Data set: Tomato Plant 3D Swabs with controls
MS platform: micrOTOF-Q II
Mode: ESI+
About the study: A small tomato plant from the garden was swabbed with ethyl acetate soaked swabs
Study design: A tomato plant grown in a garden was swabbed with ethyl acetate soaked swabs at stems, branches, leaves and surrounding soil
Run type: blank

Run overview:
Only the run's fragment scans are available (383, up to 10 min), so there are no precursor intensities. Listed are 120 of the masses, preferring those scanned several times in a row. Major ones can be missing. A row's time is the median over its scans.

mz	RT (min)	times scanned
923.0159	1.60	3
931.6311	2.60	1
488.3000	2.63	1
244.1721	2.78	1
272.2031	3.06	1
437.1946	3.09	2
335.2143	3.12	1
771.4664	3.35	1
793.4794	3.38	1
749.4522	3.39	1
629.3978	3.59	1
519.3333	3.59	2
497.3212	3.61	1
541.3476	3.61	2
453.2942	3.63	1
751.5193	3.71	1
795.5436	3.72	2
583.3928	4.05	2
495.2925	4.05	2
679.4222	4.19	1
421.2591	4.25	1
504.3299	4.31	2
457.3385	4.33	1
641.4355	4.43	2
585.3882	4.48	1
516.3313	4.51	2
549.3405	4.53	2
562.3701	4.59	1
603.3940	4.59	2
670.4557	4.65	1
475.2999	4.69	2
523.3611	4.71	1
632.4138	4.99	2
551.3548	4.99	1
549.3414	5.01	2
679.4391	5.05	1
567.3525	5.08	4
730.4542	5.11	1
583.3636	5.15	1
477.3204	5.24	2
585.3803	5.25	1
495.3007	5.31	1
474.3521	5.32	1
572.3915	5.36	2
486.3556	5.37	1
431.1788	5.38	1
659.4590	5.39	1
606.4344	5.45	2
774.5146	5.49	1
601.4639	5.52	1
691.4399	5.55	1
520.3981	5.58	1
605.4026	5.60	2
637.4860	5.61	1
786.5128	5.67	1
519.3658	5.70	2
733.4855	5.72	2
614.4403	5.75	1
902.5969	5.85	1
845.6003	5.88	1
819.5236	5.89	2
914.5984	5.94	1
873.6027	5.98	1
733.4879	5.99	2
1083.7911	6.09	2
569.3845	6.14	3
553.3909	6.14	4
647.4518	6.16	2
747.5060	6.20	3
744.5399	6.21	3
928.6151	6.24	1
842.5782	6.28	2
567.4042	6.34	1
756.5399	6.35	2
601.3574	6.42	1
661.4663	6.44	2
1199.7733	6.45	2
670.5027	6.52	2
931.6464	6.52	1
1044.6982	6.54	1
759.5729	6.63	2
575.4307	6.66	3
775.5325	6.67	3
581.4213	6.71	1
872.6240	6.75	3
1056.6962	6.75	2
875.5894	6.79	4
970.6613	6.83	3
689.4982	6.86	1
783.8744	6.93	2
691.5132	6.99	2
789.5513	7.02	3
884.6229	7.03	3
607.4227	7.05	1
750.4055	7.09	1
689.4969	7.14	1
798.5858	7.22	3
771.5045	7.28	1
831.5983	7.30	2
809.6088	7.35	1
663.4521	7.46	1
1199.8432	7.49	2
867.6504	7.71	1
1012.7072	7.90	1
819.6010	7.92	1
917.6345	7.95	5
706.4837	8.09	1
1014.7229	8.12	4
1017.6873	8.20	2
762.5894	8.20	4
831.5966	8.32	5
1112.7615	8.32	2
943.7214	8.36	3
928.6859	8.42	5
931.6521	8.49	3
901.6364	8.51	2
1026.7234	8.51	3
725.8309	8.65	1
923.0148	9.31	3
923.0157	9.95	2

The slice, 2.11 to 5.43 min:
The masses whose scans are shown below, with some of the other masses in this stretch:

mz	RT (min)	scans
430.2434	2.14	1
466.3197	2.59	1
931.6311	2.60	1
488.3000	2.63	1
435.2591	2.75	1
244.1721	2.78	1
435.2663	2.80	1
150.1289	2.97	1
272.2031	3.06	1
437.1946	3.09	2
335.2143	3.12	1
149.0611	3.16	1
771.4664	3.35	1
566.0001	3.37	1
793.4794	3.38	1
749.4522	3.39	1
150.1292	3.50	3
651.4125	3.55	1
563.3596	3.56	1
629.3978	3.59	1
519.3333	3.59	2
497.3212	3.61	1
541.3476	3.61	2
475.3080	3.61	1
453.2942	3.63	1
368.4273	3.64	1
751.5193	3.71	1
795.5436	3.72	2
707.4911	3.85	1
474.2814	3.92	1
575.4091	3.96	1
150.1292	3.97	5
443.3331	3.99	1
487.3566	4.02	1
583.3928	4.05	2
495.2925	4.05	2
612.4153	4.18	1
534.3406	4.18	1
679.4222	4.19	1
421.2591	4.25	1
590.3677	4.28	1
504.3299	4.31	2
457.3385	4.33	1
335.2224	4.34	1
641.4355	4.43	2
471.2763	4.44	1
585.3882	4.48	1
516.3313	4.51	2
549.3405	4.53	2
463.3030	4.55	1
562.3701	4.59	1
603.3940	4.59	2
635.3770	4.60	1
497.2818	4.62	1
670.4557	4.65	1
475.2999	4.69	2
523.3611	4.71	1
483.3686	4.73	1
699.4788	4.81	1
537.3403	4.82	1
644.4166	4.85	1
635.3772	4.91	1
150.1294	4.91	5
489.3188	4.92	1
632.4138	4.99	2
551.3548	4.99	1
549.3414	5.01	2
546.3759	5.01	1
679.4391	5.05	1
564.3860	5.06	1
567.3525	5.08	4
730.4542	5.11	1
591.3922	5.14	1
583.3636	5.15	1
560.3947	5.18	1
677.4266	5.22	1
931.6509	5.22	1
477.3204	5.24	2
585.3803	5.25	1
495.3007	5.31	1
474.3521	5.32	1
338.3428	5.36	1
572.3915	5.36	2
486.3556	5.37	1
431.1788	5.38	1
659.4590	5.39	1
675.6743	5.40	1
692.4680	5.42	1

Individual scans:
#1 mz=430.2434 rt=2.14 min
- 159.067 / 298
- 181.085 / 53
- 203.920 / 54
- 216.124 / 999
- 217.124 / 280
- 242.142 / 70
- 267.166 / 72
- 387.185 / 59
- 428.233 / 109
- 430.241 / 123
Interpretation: [M+H]+ of C21H35NO8, probably COC(=O)CCC(=O)OCCN1C(C)(C)CC(OC(=O)CCC(=O)OC)CC1(C)C.
Possible structures for C21H35NO8 [M+H]+ (probability):
COC(=O)CCC(=O)OCCN1C(C)(C)CC(OC(=O)CCC(=O)OC)CC1(C)C, p=74%
not listed, p=26%
Peak formulas, by exact mass:
m/z 430.241 precursor
m/z 242.142 C12H20NO4+ (C9H16O4 lost)
m/z 217.124 C14H17O2+
m/z 216.124 C10H18NO4+
m/z 181.085 C10H13O3+
m/z 159.067 C7H11O4+

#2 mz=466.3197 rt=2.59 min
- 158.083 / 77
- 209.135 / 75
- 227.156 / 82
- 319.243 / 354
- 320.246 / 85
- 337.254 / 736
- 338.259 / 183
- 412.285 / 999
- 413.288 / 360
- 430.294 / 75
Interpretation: Tentatively glycocholic acid, CC(CCC(=O)NCC(=O)O)C1CCC2C3C(O)CC4CC(O)CCC4(C)C3CC(O)C12C (C26H43NO6, [M+H]+).
Possible structures for C26H43NO6 [M+H]+ (probability):
glycocholic acid, CC(CCC(=O)NCC(=O)O)C1CCC2C3C(O)CC4CC(O)CCC4(C)C3CC(O)C12C, p=56%
CC(CCC(=O)NCC(=O)O)C1CCC2C3(O)CCC4CC(O)CCC4(C)C3CC(O)C12C, p=6%
not listed, p=38%
Peak formulas, by exact mass:
m/z 430.294 C26H40NO4+ (2 H2O lost)
m/z 412.285 C26H38NO3+ (3 H2O lost)
m/z 337.254 C24H33O+
m/z 319.243 C24H31+
m/z 209.135 C16H17+
m/z 158.083 C7H12NO3+

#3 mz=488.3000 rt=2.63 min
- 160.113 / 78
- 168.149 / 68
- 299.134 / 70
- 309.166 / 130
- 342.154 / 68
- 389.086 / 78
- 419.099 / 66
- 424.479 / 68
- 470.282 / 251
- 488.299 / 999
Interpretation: Appears at about the same time as scan 2, and together they fit one molecule, C26H43NO6, as [M+H]+ there and [M+Na]+ here. So this ion is probably C26H43NNaO6+.

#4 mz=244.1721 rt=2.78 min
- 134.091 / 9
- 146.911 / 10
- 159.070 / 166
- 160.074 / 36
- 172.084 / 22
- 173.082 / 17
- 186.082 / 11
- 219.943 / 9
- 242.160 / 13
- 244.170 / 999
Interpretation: [M+H]+ of C16H21NO, probably HHQ, CCCCCCCc1cc(=O)c2ccccc2[nH]1. Likely class: Quinolines and derivatives. A better scan would help confirm this.
Possible structures for C16H21NO [M+H]+ (probability):
HHQ, CCCCCCCc1cc(=O)c2ccccc2[nH]1, p=86%
not listed, p=14%

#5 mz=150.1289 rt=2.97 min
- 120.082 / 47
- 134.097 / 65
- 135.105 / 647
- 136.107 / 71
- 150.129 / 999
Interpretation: Tentative composition C10H16N+.
Peak formulas, by exact mass:
m/z 150.129 precursor
m/z 134.097 C9H12N+ (CH4 lost)
m/z 120.082 C8H10N+ (C2H6 lost)

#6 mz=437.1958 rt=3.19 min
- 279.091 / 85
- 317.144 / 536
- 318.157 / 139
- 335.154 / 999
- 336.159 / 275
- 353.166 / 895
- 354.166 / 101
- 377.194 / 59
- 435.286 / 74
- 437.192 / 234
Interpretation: Tentative composition C22H25N6O4+.
Peak formulas, by exact mass:
m/z 437.192 precursor
m/z 335.154 C19H19N4O2+ (C3H6N2O2 lost)
m/z 318.157 C15H20N5O3+ (C7H5NO lost)
m/z 317.144 C19H17N4O+ (C3H8N2O3 lost)

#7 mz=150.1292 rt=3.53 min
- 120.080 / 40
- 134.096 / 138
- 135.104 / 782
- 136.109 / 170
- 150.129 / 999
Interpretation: Tentative composition C10H16N+.
Peak formulas, by exact mass:
m/z 150.129 precursor
m/z 134.096 C9H12N+ (CH4 lost)
m/z 120.080 C8H10N+ (C2H6 lost)

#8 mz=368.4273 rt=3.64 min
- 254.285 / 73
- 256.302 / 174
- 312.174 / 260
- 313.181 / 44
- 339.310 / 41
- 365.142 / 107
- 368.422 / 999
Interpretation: Tentative composition C25H54N+.

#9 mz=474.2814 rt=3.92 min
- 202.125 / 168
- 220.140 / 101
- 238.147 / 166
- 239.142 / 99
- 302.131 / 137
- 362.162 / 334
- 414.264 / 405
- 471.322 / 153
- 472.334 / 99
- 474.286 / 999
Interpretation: Tentative composition C25H41NNaO6+. A better scan would help confirm this.
Peak formulas, by exact mass:
m/z 474.286 precursor
m/z 414.264 C23H37NNaO4+ (C2H4O2 lost)
m/z 362.162 C17H25NNaO6+ (C8H16 lost)
m/z 238.147 C13H20NO3+
m/z 202.125 C13H16NO+

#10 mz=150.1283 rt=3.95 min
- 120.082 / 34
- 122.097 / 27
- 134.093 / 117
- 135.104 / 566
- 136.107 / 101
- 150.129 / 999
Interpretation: Ion formula C10H16N+; adduct and structure open. A better scan would help confirm this.
Peak formulas, by exact mass:
m/z 150.129 precursor
m/z 122.097 C8H12N+ (C2H4 lost)
m/z 120.082 C8H10N+ (C2H6 lost)

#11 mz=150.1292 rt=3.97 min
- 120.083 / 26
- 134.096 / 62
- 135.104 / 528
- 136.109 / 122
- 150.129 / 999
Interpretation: Tentative composition C10H16N+.
Peak formulas, by exact mass:
m/z 150.129 precursor
m/z 134.096 C9H12N+ (CH4 lost)
m/z 120.083 C8H10N+ (C2H6 lost)

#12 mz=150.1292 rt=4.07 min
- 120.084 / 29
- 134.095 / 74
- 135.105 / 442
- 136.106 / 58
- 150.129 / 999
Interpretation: Tentative composition C10H16N+.
Peak formulas, by exact mass:
m/z 150.129 precursor
m/z 134.095 C9H12N+ (CH4 lost)

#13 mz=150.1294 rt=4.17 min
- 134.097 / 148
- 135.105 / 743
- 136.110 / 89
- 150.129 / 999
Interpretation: Tentative composition C10H16N+.
Peak formulas, by exact mass:
m/z 150.129 precursor
m/z 134.097 C9H12N+ (CH4 lost)

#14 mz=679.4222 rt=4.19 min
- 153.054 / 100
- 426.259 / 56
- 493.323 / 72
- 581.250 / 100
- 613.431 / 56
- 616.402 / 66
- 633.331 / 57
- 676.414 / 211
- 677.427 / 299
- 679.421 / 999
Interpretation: Tentative composition C39H60NaO8+. Another ion of the same compound would help confirm this.

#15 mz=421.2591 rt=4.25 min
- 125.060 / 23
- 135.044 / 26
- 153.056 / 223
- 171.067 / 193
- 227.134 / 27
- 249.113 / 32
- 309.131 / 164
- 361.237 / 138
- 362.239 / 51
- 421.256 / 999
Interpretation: Ion C22H38NaO6+, likely [M+Na]+ of C22H38O6; structure open.
Peak formulas, by exact mass:
m/z 421.256 precursor
m/z 361.237 C20H34NaO4+ (C2H4O2 lost)
m/z 309.131 C14H22NaO6+ (C8H16 lost)
m/z 249.113 C12H18NaO4+ (C10H20O2 lost)
m/z 171.067 C8H11O4+
m/z 153.056 C8H9O3+
m/z 135.044 C8H7O2+

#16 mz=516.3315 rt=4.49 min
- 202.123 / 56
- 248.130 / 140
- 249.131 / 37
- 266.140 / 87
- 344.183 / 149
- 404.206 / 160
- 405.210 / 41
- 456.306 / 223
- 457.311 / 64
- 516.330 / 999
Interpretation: Ion C28H47NNaO6+, likely [M+Na]+ of C28H47NO6; structure open.
Peak formulas, by exact mass:
m/z 456.306 C26H43NNaO4+ (C2H4O2 lost)
m/z 404.206 C20H31NNaO6+ (C8H16 lost)
m/z 344.183 C18H27NNaO4+ (C10H20O2 lost)
m/z 248.130 C14H18NO3+

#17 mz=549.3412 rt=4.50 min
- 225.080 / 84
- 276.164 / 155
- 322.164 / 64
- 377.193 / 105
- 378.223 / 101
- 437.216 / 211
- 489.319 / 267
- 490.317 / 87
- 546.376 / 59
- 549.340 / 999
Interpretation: Tentative composition C29H50NaO8+.
Peak formulas, by exact mass:
m/z 549.340 precursor
m/z 489.319 C27H46NaO6+ (C2H4O2 lost)
m/z 437.216 C21H34NaO8+ (C8H16 lost)
m/z 377.193 C19H30NaO6+ (C10H20O2 lost)

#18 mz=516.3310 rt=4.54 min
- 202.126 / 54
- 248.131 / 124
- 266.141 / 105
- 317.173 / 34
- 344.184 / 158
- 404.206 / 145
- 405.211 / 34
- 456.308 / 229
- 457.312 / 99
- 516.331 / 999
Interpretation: Ion C28H47NNaO6+, likely [M+Na]+ of C28H47NO6; structure open.
Peak formulas, by exact mass:
m/z 516.331 precursor
m/z 456.308 C26H43NNaO4+ (C2H4O2 lost)
m/z 404.206 C20H31NNaO6+ (C8H16 lost)
m/z 344.184 C18H27NNaO4+ (C10H20O2 lost)
m/z 266.141 C14H20NO4+
m/z 248.131 C14H18NO3+
m/z 202.126 C13H16NO+

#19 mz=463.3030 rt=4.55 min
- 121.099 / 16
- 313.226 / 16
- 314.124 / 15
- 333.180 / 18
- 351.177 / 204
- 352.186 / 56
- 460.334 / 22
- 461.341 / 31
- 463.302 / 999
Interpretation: Ion C25H44NaO6+, likely [M+Na]+ of C25H44O6; structure open. A better scan would help confirm this.
Peak formulas, by exact mass:
m/z 463.302 precursor
m/z 351.177 C17H28NaO6+ (C8H16 lost)

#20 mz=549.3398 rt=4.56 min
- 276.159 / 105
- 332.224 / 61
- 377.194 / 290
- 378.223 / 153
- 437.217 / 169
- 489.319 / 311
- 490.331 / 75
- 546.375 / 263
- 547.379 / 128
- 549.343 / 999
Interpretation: Tentative composition C29H50NaO8+.
Peak formulas, by exact mass:
m/z 549.343 precursor
m/z 489.319 C27H46NaO6+ (C2H4O2 lost)
m/z 437.217 C21H34NaO8+ (C8H16 lost)
m/z 377.194 C19H30NaO6+ (C10H20O2 lost)

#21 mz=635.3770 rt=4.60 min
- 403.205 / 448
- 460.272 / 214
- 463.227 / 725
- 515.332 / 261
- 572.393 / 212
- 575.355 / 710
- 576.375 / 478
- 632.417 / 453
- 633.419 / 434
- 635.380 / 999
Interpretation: Ion C33H56NaO10+, likely [M+Na]+ of C33H56O10; structure open.

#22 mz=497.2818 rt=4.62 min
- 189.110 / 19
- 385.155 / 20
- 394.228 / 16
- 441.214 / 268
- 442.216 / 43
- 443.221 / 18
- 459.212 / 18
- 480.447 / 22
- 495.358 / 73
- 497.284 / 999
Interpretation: Tentatively bis(2,4-ditert-butylphenyl) hydrogen phosphate, CC(C)(C)c1ccc(OP(=O)(O)Oc2ccc(C(C)(C)C)cc2C(C)(C)C)c(C(C)(C)C)c1 (C28H43O4P, [M+Na]+). Another ion of the same compound would help confirm this.
Peak formulas, by exact mass:
m/z 497.284 precursor
m/z 441.214 C24H35NaO4P+ (C4H8 lost)
m/z 385.155 C20H27NaO4P+ (C8H16 lost)

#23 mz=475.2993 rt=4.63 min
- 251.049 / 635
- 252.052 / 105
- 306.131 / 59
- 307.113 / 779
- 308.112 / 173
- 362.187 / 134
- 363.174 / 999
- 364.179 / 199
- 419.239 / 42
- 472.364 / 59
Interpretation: Comes out with scan 22, and together they fit one molecule, C28H43O4P, as [M+Na]+ there and [M+H]+ here. That would make the ion C28H44O4P+.
Peak formulas, by exact mass:
m/z 419.239 C24H36O4P+ (C4H8 lost)
m/z 363.174 C20H28O4P+ (C8H16 lost)
m/z 307.113 C16H20O4P+ (C12H24 lost)

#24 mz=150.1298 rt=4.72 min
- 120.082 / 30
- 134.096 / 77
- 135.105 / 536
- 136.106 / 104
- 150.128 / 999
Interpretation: Tentative composition C10H16N+.
Peak formulas, by exact mass:
m/z 150.128 precursor
m/z 134.096 C9H12N+ (CH4 lost)
m/z 120.082 C8H10N+ (C2H6 lost)

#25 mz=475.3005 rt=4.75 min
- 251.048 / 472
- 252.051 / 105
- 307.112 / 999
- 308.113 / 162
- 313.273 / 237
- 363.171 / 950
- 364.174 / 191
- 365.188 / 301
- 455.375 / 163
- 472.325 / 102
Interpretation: Comes out with scan 22, and the two masses fit one molecule, C28H43O4P, as [M+Na]+ there and [M+H]+ here. So this ion is probably C28H44O4P+.
Peak formulas, by exact mass:
m/z 365.188 C20H30O4P+ (C8H14 lost)
m/z 363.171 C20H28O4P+ (C8H16 lost)
m/z 307.112 C16H20O4P+ (C12H24 lost)

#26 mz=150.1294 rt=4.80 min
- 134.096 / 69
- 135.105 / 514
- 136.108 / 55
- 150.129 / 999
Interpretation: Tentative composition C10H16N+.
Peak formulas, by exact mass:
m/z 150.129 precursor
m/z 134.096 C9H12N+ (CH4 lost)

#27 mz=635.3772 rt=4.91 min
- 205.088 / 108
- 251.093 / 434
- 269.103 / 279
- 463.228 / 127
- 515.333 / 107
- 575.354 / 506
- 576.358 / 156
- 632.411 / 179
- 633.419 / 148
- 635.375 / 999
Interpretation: Ion C33H56NaO10+, likely [M+Na]+ of C33H56O10; structure open.
Peak formulas, by exact mass:
m/z 635.375 precursor
m/z 575.354 C31H52NaO8+ (C2H4O2 lost)
m/z 515.333 C29H48NaO6+ (C4H8O4 lost)
m/z 463.228 C23H36NaO8+ (C10H20O2 lost)
m/z 205.088 C12H13O3+

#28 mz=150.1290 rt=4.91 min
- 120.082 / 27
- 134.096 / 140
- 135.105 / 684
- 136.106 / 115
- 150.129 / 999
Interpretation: Tentative composition C10H16N+. A better scan would help confirm this.
Peak formulas, by exact mass:
m/z 150.129 precursor
m/z 134.096 C9H12N+ (CH4 lost)

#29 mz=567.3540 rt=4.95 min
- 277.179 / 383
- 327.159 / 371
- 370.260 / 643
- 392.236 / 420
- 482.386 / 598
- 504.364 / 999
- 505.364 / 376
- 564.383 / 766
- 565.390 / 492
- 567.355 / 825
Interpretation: Tentative composition C29H52NaO9+. Another ion of the same compound would help confirm this.

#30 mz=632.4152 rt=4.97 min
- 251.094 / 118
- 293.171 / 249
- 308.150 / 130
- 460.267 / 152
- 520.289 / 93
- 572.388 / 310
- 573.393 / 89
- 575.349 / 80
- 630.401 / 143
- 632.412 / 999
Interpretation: Tentative composition C34H59NNaO8+. Another ion of the same compound would help confirm this.
Peak formulas, by exact mass:
m/z 632.412 precursor
m/z 520.289 C26H43NNaO8+ (C8H16 lost)
m/z 460.267 C24H39NNaO6+ (C10H20O2 lost)
m/z 293.171 C15H26NaO4+
m/z 251.094 C13H15O5+

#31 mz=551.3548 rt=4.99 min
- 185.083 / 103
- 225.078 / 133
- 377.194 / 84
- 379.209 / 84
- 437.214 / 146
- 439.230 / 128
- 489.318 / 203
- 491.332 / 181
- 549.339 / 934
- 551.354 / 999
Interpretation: Tentative composition C29H50NaO8+. What was isolated is the M+2 isotope of that ion.

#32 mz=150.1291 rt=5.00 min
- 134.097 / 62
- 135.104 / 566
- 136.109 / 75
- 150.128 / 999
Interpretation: Tentative composition C10H16N+.
Peak formulas, by exact mass:
m/z 150.128 precursor
m/z 134.097 C9H12N+ (CH4 lost)

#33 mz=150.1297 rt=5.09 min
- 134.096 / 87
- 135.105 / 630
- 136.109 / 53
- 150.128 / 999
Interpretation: Tentative composition C10H16N+.
Peak formulas, by exact mass:
m/z 150.128 precursor
m/z 134.096 C9H12N+ (CH4 lost)

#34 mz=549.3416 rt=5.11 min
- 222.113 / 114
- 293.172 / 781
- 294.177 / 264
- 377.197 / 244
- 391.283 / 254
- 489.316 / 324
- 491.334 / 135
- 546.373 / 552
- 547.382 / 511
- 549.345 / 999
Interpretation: Ion C29H50NaO8+, likely [M+Na]+ of C29H50O8; structure open. A better scan would help confirm this.
Peak formulas, by exact mass:
m/z 549.345 precursor
m/z 489.316 C27H46NaO6+ (C2H4O2 lost)
m/z 377.197 C19H30NaO6+ (C10H20O2 lost)
m/z 293.172 C15H26NaO4+

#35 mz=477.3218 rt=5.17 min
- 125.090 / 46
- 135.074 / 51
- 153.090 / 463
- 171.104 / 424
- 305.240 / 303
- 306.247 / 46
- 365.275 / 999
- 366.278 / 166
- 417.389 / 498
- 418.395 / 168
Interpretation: Tentative composition C26H46NaO6+. A better scan would help confirm this.

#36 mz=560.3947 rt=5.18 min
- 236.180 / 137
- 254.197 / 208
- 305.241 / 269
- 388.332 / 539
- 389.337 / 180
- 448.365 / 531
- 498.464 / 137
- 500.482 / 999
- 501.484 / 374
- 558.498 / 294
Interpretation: Tentative composition C31H55NNaO6+. A better scan would help confirm this.

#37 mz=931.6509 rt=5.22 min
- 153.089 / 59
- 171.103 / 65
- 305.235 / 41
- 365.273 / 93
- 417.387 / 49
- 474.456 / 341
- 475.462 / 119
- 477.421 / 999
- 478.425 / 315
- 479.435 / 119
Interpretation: Ion C52H92NaO12+, likely [2M+Na]+ of C26H46O6; structure open. Another ion of the same compound would help confirm this.
Peak formulas, by exact mass:
m/z 477.421 C27H57O6+
m/z 365.273 C22H37O4+
m/z 305.235 C16H33O5+
m/z 171.103 C9H15O3+
m/z 153.089 C7H14NaO2+

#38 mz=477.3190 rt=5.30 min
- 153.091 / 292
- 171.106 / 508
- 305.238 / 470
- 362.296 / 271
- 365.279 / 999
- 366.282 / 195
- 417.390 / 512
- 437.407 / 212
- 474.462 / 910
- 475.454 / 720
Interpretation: Tentative composition C26H46NaO6+. A better scan would help confirm this.

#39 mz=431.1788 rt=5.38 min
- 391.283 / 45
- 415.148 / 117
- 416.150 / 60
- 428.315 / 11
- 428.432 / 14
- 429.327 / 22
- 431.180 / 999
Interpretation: Tentative composition C26H27N2O2S+. A better scan would help confirm this.

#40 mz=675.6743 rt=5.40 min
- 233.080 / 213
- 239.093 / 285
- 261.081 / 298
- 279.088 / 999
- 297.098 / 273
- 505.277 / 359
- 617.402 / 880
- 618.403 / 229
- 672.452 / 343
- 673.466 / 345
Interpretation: Tentative composition C44H87N2O2+. Another ion of the same compound would help confirm this. Much of the strong signal is not assigned to this ion.

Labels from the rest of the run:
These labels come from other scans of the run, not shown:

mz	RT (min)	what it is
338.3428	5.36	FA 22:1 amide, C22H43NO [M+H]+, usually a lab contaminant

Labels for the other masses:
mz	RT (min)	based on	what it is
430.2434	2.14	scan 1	likely COC(=O)CCC(=O)OCCN1C(C)(C)CC(OC(=O)CCC(=O)OC)CC1(C)C, C21H35NO8 [M+H]+, usually a lab contaminant
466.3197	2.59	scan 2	tentatively glycocholic acid, C26H43NO6 [M+H]+
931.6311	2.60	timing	probably [2M+H]+ of the molecule that gives 466.3197 (tentatively glycocholic acid)
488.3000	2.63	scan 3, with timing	probably [M+Na]+ of the molecule that gives 466.3197 (tentatively glycocholic acid)
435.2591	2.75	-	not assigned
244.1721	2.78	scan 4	likely HHQ, C16H21NO [M+H]+
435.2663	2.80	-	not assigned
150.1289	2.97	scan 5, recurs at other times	tentatively C10H16N+ (perhaps background, or a peak's tail)
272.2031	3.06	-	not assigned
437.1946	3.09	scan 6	tentatively C22H25N6O4+
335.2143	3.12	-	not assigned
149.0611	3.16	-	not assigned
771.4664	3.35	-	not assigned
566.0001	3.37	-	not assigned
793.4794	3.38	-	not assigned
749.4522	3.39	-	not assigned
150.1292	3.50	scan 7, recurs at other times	tentatively C10H16N+ (perhaps background, or a peak's tail)
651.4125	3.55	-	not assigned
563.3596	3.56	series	likely an ethoxylated polymer, one of a series with steps of C2H4O
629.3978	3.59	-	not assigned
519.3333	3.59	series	likely an ethoxylated polymer, one of a series with steps of C2H4O
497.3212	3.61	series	likely an ethoxylated polymer, one of a series with steps of C2H4O
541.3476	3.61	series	likely an ethoxylated polymer, one of a series with steps of C2H4O
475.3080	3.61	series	likely an ethoxylated polymer, one of a series with steps of C2H4O
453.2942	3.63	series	likely an ethoxylated polymer, one of a series with steps of C2H4O
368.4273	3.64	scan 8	tentatively C25H54N+
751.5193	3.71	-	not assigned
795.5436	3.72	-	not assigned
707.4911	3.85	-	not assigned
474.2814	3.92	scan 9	tentatively C25H41NNaO6+
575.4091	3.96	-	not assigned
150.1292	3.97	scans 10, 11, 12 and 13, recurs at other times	probably C10H16N+ (perhaps background, or a peak's tail)
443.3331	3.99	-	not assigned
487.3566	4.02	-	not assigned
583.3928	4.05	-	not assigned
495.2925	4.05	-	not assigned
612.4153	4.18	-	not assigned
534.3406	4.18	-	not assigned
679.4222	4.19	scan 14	tentatively C39H60NaO8+
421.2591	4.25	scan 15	probably C22H38O6 [M+Na]+
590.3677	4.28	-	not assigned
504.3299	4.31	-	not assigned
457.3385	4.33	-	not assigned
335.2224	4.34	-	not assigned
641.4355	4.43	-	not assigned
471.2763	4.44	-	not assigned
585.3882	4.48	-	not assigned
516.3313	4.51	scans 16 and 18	probably C28H47NO6 [M+Na]+
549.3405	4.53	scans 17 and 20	tentatively C29H50NaO8+
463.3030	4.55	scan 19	probably C25H44O6 [M+Na]+
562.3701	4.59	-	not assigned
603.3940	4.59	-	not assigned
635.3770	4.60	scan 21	probably C33H56O10 [M+Na]+
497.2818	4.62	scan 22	tentatively bis(2,4-ditert-butylphenyl) hydrogen phosphate, C28H43O4P [M+Na]+, usually a lab contaminant
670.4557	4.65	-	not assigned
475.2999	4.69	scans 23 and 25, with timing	probably [M+H]+ of the molecule that gives 497.2818 (C28H43O4P), usually a lab contaminant
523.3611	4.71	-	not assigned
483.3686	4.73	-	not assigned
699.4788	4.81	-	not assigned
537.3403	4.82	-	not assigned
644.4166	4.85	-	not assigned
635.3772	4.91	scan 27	probably C33H56O10 [M+Na]+
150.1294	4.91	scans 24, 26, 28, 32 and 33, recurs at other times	tentatively C10H16N+ (perhaps background, or a peak's tail)
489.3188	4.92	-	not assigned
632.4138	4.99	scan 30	tentatively C34H59NNaO8+
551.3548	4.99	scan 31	perhaps an isotope peak of C29H50NaO8+
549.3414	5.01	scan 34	probably C29H50O8 [M+Na]+
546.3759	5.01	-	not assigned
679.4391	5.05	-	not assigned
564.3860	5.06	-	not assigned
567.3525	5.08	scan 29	tentatively C29H52NaO9+
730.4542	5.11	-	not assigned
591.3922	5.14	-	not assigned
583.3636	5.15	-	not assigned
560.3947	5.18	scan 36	tentatively C31H55NNaO6+
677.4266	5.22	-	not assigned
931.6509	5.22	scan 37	probably C26H46O6 [2M+Na]+
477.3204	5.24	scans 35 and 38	tentatively C26H46NaO6+
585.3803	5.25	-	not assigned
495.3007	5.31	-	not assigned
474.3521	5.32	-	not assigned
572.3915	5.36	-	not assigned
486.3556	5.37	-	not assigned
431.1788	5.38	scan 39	tentatively C26H27N2O2S+
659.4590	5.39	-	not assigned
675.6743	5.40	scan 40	tentatively C44H87N2O2+ (the spectrum may be mixed)
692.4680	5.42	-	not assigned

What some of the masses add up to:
- At 2.59 min, 3 masses probably come from one molecule, tentatively glycocholic acid (C26H43NO6): 466.3197 [M+H]+, 488.3000 [M+Na]+ and 931.6311 [2M+H]+.
- At 4.62 min, 2 masses probably come from one molecule, tentatively bis(2,4-ditert-butylphenyl) hydrogen phosphate (C28H43O4P), usually a lab contaminant: 497.2818 [M+Na]+ and 475.2999 [M+H]+.